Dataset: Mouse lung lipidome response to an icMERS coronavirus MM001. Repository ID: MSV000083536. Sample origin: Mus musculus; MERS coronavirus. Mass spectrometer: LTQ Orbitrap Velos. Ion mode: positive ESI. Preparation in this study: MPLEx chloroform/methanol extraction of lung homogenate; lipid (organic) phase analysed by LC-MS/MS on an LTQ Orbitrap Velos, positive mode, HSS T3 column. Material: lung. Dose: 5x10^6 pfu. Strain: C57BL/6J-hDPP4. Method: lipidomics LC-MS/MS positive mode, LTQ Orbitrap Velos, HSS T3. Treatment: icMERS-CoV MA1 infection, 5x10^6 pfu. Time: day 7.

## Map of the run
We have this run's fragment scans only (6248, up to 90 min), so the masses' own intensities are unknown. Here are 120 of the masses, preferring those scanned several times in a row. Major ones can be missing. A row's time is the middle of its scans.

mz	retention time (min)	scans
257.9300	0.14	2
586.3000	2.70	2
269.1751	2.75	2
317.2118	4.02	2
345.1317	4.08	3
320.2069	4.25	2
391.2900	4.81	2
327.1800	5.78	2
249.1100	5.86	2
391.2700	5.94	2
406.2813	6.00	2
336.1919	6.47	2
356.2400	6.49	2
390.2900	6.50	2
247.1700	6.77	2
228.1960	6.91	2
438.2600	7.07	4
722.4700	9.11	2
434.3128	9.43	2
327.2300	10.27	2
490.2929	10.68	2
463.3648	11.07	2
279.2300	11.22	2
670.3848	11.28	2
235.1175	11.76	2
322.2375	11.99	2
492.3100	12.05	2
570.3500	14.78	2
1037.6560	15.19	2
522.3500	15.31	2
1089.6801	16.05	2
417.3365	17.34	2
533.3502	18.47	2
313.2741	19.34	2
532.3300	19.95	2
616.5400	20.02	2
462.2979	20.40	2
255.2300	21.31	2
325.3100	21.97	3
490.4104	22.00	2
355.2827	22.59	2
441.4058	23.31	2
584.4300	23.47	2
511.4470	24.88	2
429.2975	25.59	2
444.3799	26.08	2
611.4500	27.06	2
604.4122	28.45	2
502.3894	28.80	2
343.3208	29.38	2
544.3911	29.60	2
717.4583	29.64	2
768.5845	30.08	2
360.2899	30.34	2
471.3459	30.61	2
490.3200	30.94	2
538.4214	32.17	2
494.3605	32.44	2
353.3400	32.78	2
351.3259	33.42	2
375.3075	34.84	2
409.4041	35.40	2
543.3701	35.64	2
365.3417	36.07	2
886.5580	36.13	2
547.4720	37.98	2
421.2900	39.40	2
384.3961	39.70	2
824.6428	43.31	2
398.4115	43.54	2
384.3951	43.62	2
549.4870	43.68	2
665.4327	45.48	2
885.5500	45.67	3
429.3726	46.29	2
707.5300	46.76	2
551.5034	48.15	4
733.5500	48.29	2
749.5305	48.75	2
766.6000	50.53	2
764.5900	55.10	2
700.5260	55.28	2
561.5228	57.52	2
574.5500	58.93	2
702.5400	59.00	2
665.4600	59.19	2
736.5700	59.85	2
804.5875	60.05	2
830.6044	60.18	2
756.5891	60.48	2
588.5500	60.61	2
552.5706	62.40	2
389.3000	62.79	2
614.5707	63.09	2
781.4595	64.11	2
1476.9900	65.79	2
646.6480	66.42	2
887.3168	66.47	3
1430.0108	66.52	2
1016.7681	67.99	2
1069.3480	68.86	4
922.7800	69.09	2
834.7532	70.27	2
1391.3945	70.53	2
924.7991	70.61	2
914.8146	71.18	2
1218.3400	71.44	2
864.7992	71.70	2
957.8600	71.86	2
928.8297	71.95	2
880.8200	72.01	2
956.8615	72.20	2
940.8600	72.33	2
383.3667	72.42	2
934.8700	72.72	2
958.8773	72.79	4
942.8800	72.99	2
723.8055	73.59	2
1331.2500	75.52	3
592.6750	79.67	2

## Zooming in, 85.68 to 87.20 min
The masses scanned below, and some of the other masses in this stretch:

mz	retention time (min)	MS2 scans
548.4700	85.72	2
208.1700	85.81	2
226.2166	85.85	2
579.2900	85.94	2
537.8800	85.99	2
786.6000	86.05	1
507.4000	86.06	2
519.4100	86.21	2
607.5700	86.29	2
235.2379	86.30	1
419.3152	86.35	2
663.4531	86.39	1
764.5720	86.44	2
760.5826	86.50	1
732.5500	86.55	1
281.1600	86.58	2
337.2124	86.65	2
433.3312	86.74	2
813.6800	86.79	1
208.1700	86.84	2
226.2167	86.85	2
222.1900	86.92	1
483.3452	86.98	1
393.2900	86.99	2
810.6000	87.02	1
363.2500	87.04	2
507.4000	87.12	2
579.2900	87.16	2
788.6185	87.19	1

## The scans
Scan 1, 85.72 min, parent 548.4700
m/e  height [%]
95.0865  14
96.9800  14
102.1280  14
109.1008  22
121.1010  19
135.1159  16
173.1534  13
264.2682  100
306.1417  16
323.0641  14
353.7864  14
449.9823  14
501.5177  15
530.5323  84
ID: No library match. No formula scored well. Low-mass fragments fit 121.1010 C9H13+, 109.1008 C8H13+, 102.1280 C6H16N+, 95.0865 C7H11+.

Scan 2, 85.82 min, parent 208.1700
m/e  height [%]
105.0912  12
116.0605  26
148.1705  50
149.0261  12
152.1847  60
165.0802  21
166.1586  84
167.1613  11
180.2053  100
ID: Ion formula probably C13H22NO+. Possibly formed in the source. Some main peaks are unassigned, so the spectrum may be mixed.

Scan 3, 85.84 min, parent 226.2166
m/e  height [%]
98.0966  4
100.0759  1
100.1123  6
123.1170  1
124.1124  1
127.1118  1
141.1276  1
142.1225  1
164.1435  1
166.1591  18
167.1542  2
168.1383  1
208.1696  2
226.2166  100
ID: C14H28NO+; most likely C14H27NO as [M+H]+. No structure assigned. Estimated probability 0.86.
Assigned peaks:
- 226.2166 C14H28NO+ (precursor)
- 168.1383 C10H18NO+ (C4H10 lost)
- 166.1591 C11H20N+ (C3H8O lost)
- 164.1435 C11H18N+
- 142.1225 C8H16NO+ (C6H12 lost)
- 141.1276 C9H17O+ (C5H11N lost)
- 127.1118 C8H15O+ (C6H13N lost)
- 124.1124 C8H14N+
- 123.1170 C9H15+
- 100.1123 C6H14N+
- 100.0759 C5H10NO+
- 98.0966 C6H12N+

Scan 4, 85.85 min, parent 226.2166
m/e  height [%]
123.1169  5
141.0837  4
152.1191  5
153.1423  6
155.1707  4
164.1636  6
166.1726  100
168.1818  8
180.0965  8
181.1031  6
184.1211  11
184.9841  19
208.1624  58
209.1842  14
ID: Ion formula probably C14H28NO+. Some main peaks are unassigned, so the spectrum may be mixed.

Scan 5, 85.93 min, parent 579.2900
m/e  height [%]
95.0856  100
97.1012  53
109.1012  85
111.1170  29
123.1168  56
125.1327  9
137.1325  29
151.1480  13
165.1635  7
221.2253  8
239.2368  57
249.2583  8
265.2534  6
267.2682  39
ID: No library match. Tentative formulas, best first: C29H43N2O10+ 0.08. Low-mass fragments fit 165.1635 C12H21+, 151.1480 C11H19+, 137.1325 C10H17+, 125.1327 C9H17+, 123.1168 C9H15+, 111.1170 C8H15+, 109.1012 C8H13+, 97.1012 C7H13+, 95.0856 C7H11+.

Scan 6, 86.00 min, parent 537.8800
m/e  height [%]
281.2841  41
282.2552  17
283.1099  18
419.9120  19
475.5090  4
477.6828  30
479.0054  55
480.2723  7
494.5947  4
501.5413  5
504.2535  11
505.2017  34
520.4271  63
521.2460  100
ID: Likely inorganic or metal-containing ion. A better scan would help confirm this. Estimated probability 0.78.

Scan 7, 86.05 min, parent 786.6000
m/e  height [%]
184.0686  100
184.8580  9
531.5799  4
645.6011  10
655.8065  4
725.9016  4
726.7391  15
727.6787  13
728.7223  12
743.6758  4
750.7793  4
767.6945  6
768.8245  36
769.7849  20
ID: Ion formula probably C44H85NO8P+. Some main peaks are unassigned, so the spectrum may be mixed.

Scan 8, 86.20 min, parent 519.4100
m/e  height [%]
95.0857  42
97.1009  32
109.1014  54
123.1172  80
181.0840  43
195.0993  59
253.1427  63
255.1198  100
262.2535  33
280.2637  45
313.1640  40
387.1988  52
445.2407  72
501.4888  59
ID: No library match. No formula scored well. Low-mass fragments fit 123.1172 C9H15+, 109.1014 C8H13+, 97.1009 C7H13+, 95.0857 C7H11+.

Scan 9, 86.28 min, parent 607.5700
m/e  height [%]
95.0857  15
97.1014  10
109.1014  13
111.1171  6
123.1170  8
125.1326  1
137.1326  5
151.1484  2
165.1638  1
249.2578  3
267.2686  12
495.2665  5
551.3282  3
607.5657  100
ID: Ion formula C39H75O4+; adduct and structure open. Estimated probability 1.00. Class: Glycerolipids.
Assigned peaks:
- 607.5657 C39H75O4+ (precursor)
- 267.2686 C18H35O+
- 249.2578 C18H33+
- 165.1638 C12H21+
- 151.1484 C11H19+
- 137.1326 C10H17+
- 125.1326 C9H17+
- 123.1170 C9H15+
- 111.1171 C8H15+
- 109.1014 C8H13+
- 97.1014 C7H13+
- 95.0857 C7H11+

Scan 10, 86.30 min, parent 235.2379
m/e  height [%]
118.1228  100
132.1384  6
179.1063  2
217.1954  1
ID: Ion formula C12H31N2O2+; adduct and structure open. Estimated probability 0.97.
Assigned peaks:
- 132.1384 C7H18NO+
- 118.1228 C6H16NO+

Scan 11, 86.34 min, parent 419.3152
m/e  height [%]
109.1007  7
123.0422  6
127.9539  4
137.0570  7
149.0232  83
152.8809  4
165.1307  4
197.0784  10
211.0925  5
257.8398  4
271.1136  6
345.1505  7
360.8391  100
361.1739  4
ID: C26H43O4+; most likely C26H42O4 as [M+H]+. No structure assigned.

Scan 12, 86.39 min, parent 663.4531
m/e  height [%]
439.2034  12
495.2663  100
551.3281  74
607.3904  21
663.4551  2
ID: Likely Tris(2,4-di-tert-butylphenyl)phosphate, CC(C)(C)c1ccc(OP(=O)(Oc2ccc(C(C)(C)C)cc2C(C)(C)C)Oc2ccc(C(C)(C)C)cc2C(C)(C)C)c(C(C)(C)C)c1 (C42H63O4P, [M+H]+). Estimated probability 0.80. Class: Organic phosphoric acids and derivatives.
Assigned peaks:
- 663.4551 C42H64O4P+ (precursor)
- 607.3904 C38H56O4P+ (C4H8 lost)
- 551.3281 C34H48O4P+
- 495.2663 C30H40O4P+
- 439.2034 C26H32O4P+
Ranked candidates for C42H63O4P [M+H]+:
- Tris(2,4-di-tert-butylphenyl)phosphate, CC(C)(C)c1ccc(OP(=O)(Oc2ccc(C(C)(C)C)cc2C(C)(C)C)Oc2ccc(C(C)(C)C)cc2C(C)(C)C)c(C(C)(C)C)c1: 0.80
- tris(3,5-ditert-butylphenyl) phosphate, CC(C)(C)c1cc(OP(=O)(Oc2cc(C(C)(C)C)cc(C(C)(C)C)c2)Oc2cc(C(C)(C)C)cc(C(C)(C)C)c2)cc(C(C)(C)C)c1: 0.04
- other: 0.16

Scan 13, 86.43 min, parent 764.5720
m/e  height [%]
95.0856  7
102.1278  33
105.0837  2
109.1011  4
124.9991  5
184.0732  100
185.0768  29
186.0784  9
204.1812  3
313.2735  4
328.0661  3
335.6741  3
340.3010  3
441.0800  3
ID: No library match. No formula scored well. Low-mass fragments fit 102.1278 C6H16N+, 95.0856 C7H11+.

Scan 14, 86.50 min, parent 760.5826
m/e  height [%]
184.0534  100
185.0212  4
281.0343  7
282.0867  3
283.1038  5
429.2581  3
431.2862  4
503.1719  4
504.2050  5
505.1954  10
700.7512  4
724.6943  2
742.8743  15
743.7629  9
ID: Ion formula probably C42H83NO8P+. Estimated probability 0.66. Class: Glycerophospholipids.
Assigned peaks:
- 185.0212 C4H10O6P+

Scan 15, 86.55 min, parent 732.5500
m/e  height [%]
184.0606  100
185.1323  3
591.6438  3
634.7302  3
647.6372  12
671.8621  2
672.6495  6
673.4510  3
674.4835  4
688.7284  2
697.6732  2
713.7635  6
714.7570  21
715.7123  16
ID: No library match. Tentative formulas, best first: C40H79NO8P+ 0.10.

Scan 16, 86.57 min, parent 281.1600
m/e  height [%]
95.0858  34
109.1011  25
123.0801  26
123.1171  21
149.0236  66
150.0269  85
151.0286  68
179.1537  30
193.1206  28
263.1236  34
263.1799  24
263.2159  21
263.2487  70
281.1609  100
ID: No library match. No formula scored well.

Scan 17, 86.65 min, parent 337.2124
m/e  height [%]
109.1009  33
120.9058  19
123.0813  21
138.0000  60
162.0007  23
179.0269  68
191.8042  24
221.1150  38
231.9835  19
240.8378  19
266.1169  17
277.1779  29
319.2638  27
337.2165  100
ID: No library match. No formula scored well. Low-mass fragments fit 123.0813 C8H11O+, 109.1009 C8H13+.

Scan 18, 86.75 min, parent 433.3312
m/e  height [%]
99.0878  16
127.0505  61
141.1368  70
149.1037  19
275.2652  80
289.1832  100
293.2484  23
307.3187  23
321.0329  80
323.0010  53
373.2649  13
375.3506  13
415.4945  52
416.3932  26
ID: Ion formula probably C27H45O4+. Some main peaks are unassigned, so the spectrum may be mixed.

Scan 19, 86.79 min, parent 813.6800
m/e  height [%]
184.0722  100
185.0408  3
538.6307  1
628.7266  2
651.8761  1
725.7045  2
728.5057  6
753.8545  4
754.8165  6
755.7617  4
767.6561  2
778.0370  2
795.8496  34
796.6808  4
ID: Level 3: SM 42:2;O2 | C47H93N2O6P | [M+H]+. Sum composition; the individual chains are not resolved.
Assigned peaks:
- 184.0722 C5H15NO4P+

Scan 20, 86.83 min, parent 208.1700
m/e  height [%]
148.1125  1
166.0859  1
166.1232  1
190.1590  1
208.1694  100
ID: Ion formula probably C13H22NO+. Possibly formed in the source. Estimated probability 0.83.
Assigned peaks:
- 208.1694 C13H22NO+ (precursor)
- 190.1590 C13H20N+ (H2O lost)
- 166.1232 C10H16NO+ (C3H6 lost)
- 148.1125 C10H14N+ (C3H8O lost)

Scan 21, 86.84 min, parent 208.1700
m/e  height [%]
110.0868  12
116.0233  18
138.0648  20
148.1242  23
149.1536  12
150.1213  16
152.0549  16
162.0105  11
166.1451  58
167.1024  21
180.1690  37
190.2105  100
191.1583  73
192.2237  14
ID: Ion formula probably C13H22NO+. Possibly formed in the source. Some main peaks are unassigned, so the spectrum may be mixed.

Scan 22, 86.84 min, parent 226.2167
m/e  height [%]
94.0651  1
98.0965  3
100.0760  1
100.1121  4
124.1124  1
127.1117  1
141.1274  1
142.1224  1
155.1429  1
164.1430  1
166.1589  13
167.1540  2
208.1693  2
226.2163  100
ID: C14H28NO+; most likely C14H27NO as [M+H]+. No structure assigned. Estimated probability 0.86.
Assigned peaks:
- 226.2163 C14H28NO+ (precursor)
- 166.1589 C11H20N+ (C3H8O lost)
- 164.1430 C11H18N+
- 155.1429 C10H19O+ (C4H9N lost)
- 142.1224 C8H16NO+ (C6H12 lost)
- 141.1274 C9H17O+ (C5H11N lost)
- 127.1117 C8H15O+ (C6H13N lost)
- 124.1124 C8H14N+
- 100.1121 C6H14N+
- 100.0760 C5H10NO+
- 98.0965 C6H12N+
- 94.0651 C6H8N+

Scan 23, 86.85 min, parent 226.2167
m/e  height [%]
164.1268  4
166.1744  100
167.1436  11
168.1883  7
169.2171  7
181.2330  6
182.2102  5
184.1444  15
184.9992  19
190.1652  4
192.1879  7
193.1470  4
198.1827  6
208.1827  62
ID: Ion formula C14H28NO+; adduct and structure open. A better scan would help confirm this. Some main peaks are unassigned, so the spectrum may be mixed.

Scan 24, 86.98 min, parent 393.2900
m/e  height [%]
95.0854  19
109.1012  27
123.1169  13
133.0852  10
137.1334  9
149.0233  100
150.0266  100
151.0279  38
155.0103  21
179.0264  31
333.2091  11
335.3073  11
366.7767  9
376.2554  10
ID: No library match. No formula scored well. Low-mass fragments fit 137.1334 C10H17+, 123.1169 C9H15+, 109.1012 C8H13+, 95.0854 C7H11+.

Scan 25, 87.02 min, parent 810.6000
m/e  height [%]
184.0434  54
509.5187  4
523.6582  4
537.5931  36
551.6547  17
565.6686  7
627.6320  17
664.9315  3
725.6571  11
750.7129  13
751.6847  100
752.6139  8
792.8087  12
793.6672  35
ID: Ion formula probably C46H85NO8P+. Some main peaks are unassigned, so the spectrum may be mixed.

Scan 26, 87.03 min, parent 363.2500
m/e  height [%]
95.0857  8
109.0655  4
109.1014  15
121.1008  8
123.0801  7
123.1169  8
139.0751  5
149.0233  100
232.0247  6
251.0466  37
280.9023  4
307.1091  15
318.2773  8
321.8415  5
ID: [M+H]+ of C22H34O4; a weak lead is Diheptyl phthalate, CCCCCCCOC(=O)c1ccccc1C(=O)OCCCCCCC or something close to it. Estimated probability 0.52.
Assigned peaks:
- 149.0233 C8H5O3+
- 139.0751 C8H11O2+
- 123.1169 C9H15+
- 123.0801 C8H11O+
- 121.1008 C9H13+
- 109.1014 C8H13+
- 109.0655 C7H9O+
- 95.0857 C7H11+

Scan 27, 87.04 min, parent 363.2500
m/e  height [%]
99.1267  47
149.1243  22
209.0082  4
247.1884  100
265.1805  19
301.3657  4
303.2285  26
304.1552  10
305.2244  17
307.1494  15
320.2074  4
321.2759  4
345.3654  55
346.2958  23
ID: Ion formula C22H35O4+; adduct and structure open. A better scan would help confirm this. Some main peaks are unassigned, so the spectrum may be mixed.

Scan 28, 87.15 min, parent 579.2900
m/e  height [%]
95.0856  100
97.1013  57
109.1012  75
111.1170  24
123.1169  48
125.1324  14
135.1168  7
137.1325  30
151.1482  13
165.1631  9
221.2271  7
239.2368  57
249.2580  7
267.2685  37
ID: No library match. Tentative formulas, best first: C29H43N2O10+ 0.13. Low-mass fragments fit 151.1482 C11H19+, 137.1325 C10H17+, 135.1168 C10H15+, 125.1324 C9H17+, 123.1169 C9H15+, 111.1170 C8H15+, 109.1012 C8H13+, 97.1013 C7H13+, 95.0856 C7H11+.

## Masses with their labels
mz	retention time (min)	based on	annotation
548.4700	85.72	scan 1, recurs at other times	no label (perhaps background, or a peak's tail)
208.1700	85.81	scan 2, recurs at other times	tentatively C13H22NO+ (the spectrum may be mixed) (perhaps background, or a peak's tail)
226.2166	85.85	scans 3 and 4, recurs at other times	probably C14H27NO [M+H]+ (perhaps background, or a peak's tail)
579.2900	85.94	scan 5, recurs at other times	no label (perhaps background, or a peak's tail)
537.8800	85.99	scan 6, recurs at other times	probably an inorganic or metal-containing ion (perhaps background, or a peak's tail)
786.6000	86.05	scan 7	tentatively C44H85NO8P+ (the spectrum may be mixed)
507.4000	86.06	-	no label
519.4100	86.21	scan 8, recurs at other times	no label (perhaps background, or a peak's tail)
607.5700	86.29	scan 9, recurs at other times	C39H75O4+ (perhaps background, or a peak's tail)
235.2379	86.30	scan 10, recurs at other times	C12H31N2O2+ (perhaps background, or a peak's tail)
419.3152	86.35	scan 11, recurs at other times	probably C26H42O4 [M+H]+ (perhaps background, or a peak's tail)
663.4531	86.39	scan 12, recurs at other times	likely Tris(2,4-di-tert-butylphenyl)phosphate, C42H63O4P [M+H]+, usually a lab contaminant (perhaps background, or a peak's tail)
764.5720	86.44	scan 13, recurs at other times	no label (perhaps background, or a peak's tail)
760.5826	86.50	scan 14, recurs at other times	tentatively C42H83NO8P+ (perhaps background, or a peak's tail)
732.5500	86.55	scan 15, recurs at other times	no label (perhaps background, or a peak's tail)
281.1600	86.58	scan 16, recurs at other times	no label (perhaps background, or a peak's tail)
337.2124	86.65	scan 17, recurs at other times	no label (perhaps background, or a peak's tail)
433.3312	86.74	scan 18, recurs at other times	tentatively C27H45O4+ (the spectrum may be mixed) (perhaps background, or a peak's tail)
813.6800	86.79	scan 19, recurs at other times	SM 42:2;O2, C47H93N2O6P [M+H]+ (perhaps background, or a peak's tail)
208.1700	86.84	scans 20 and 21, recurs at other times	tentatively C13H22NO+ (perhaps background, or a peak's tail)
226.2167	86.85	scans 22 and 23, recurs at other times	probably C14H27NO [M+H]+ (perhaps background, or a peak's tail)
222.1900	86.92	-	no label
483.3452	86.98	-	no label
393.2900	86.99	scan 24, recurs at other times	no label (perhaps background, or a peak's tail)
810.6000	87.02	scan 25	tentatively C46H85NO8P+ (the spectrum may be mixed)
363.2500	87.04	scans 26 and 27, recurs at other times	tentatively Diheptyl phthalate or an isomer, C22H34O4 [M+H]+, usually a lab contaminant (perhaps background, or a peak's tail)
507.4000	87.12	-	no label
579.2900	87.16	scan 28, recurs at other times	no label (perhaps background, or a peak's tail)
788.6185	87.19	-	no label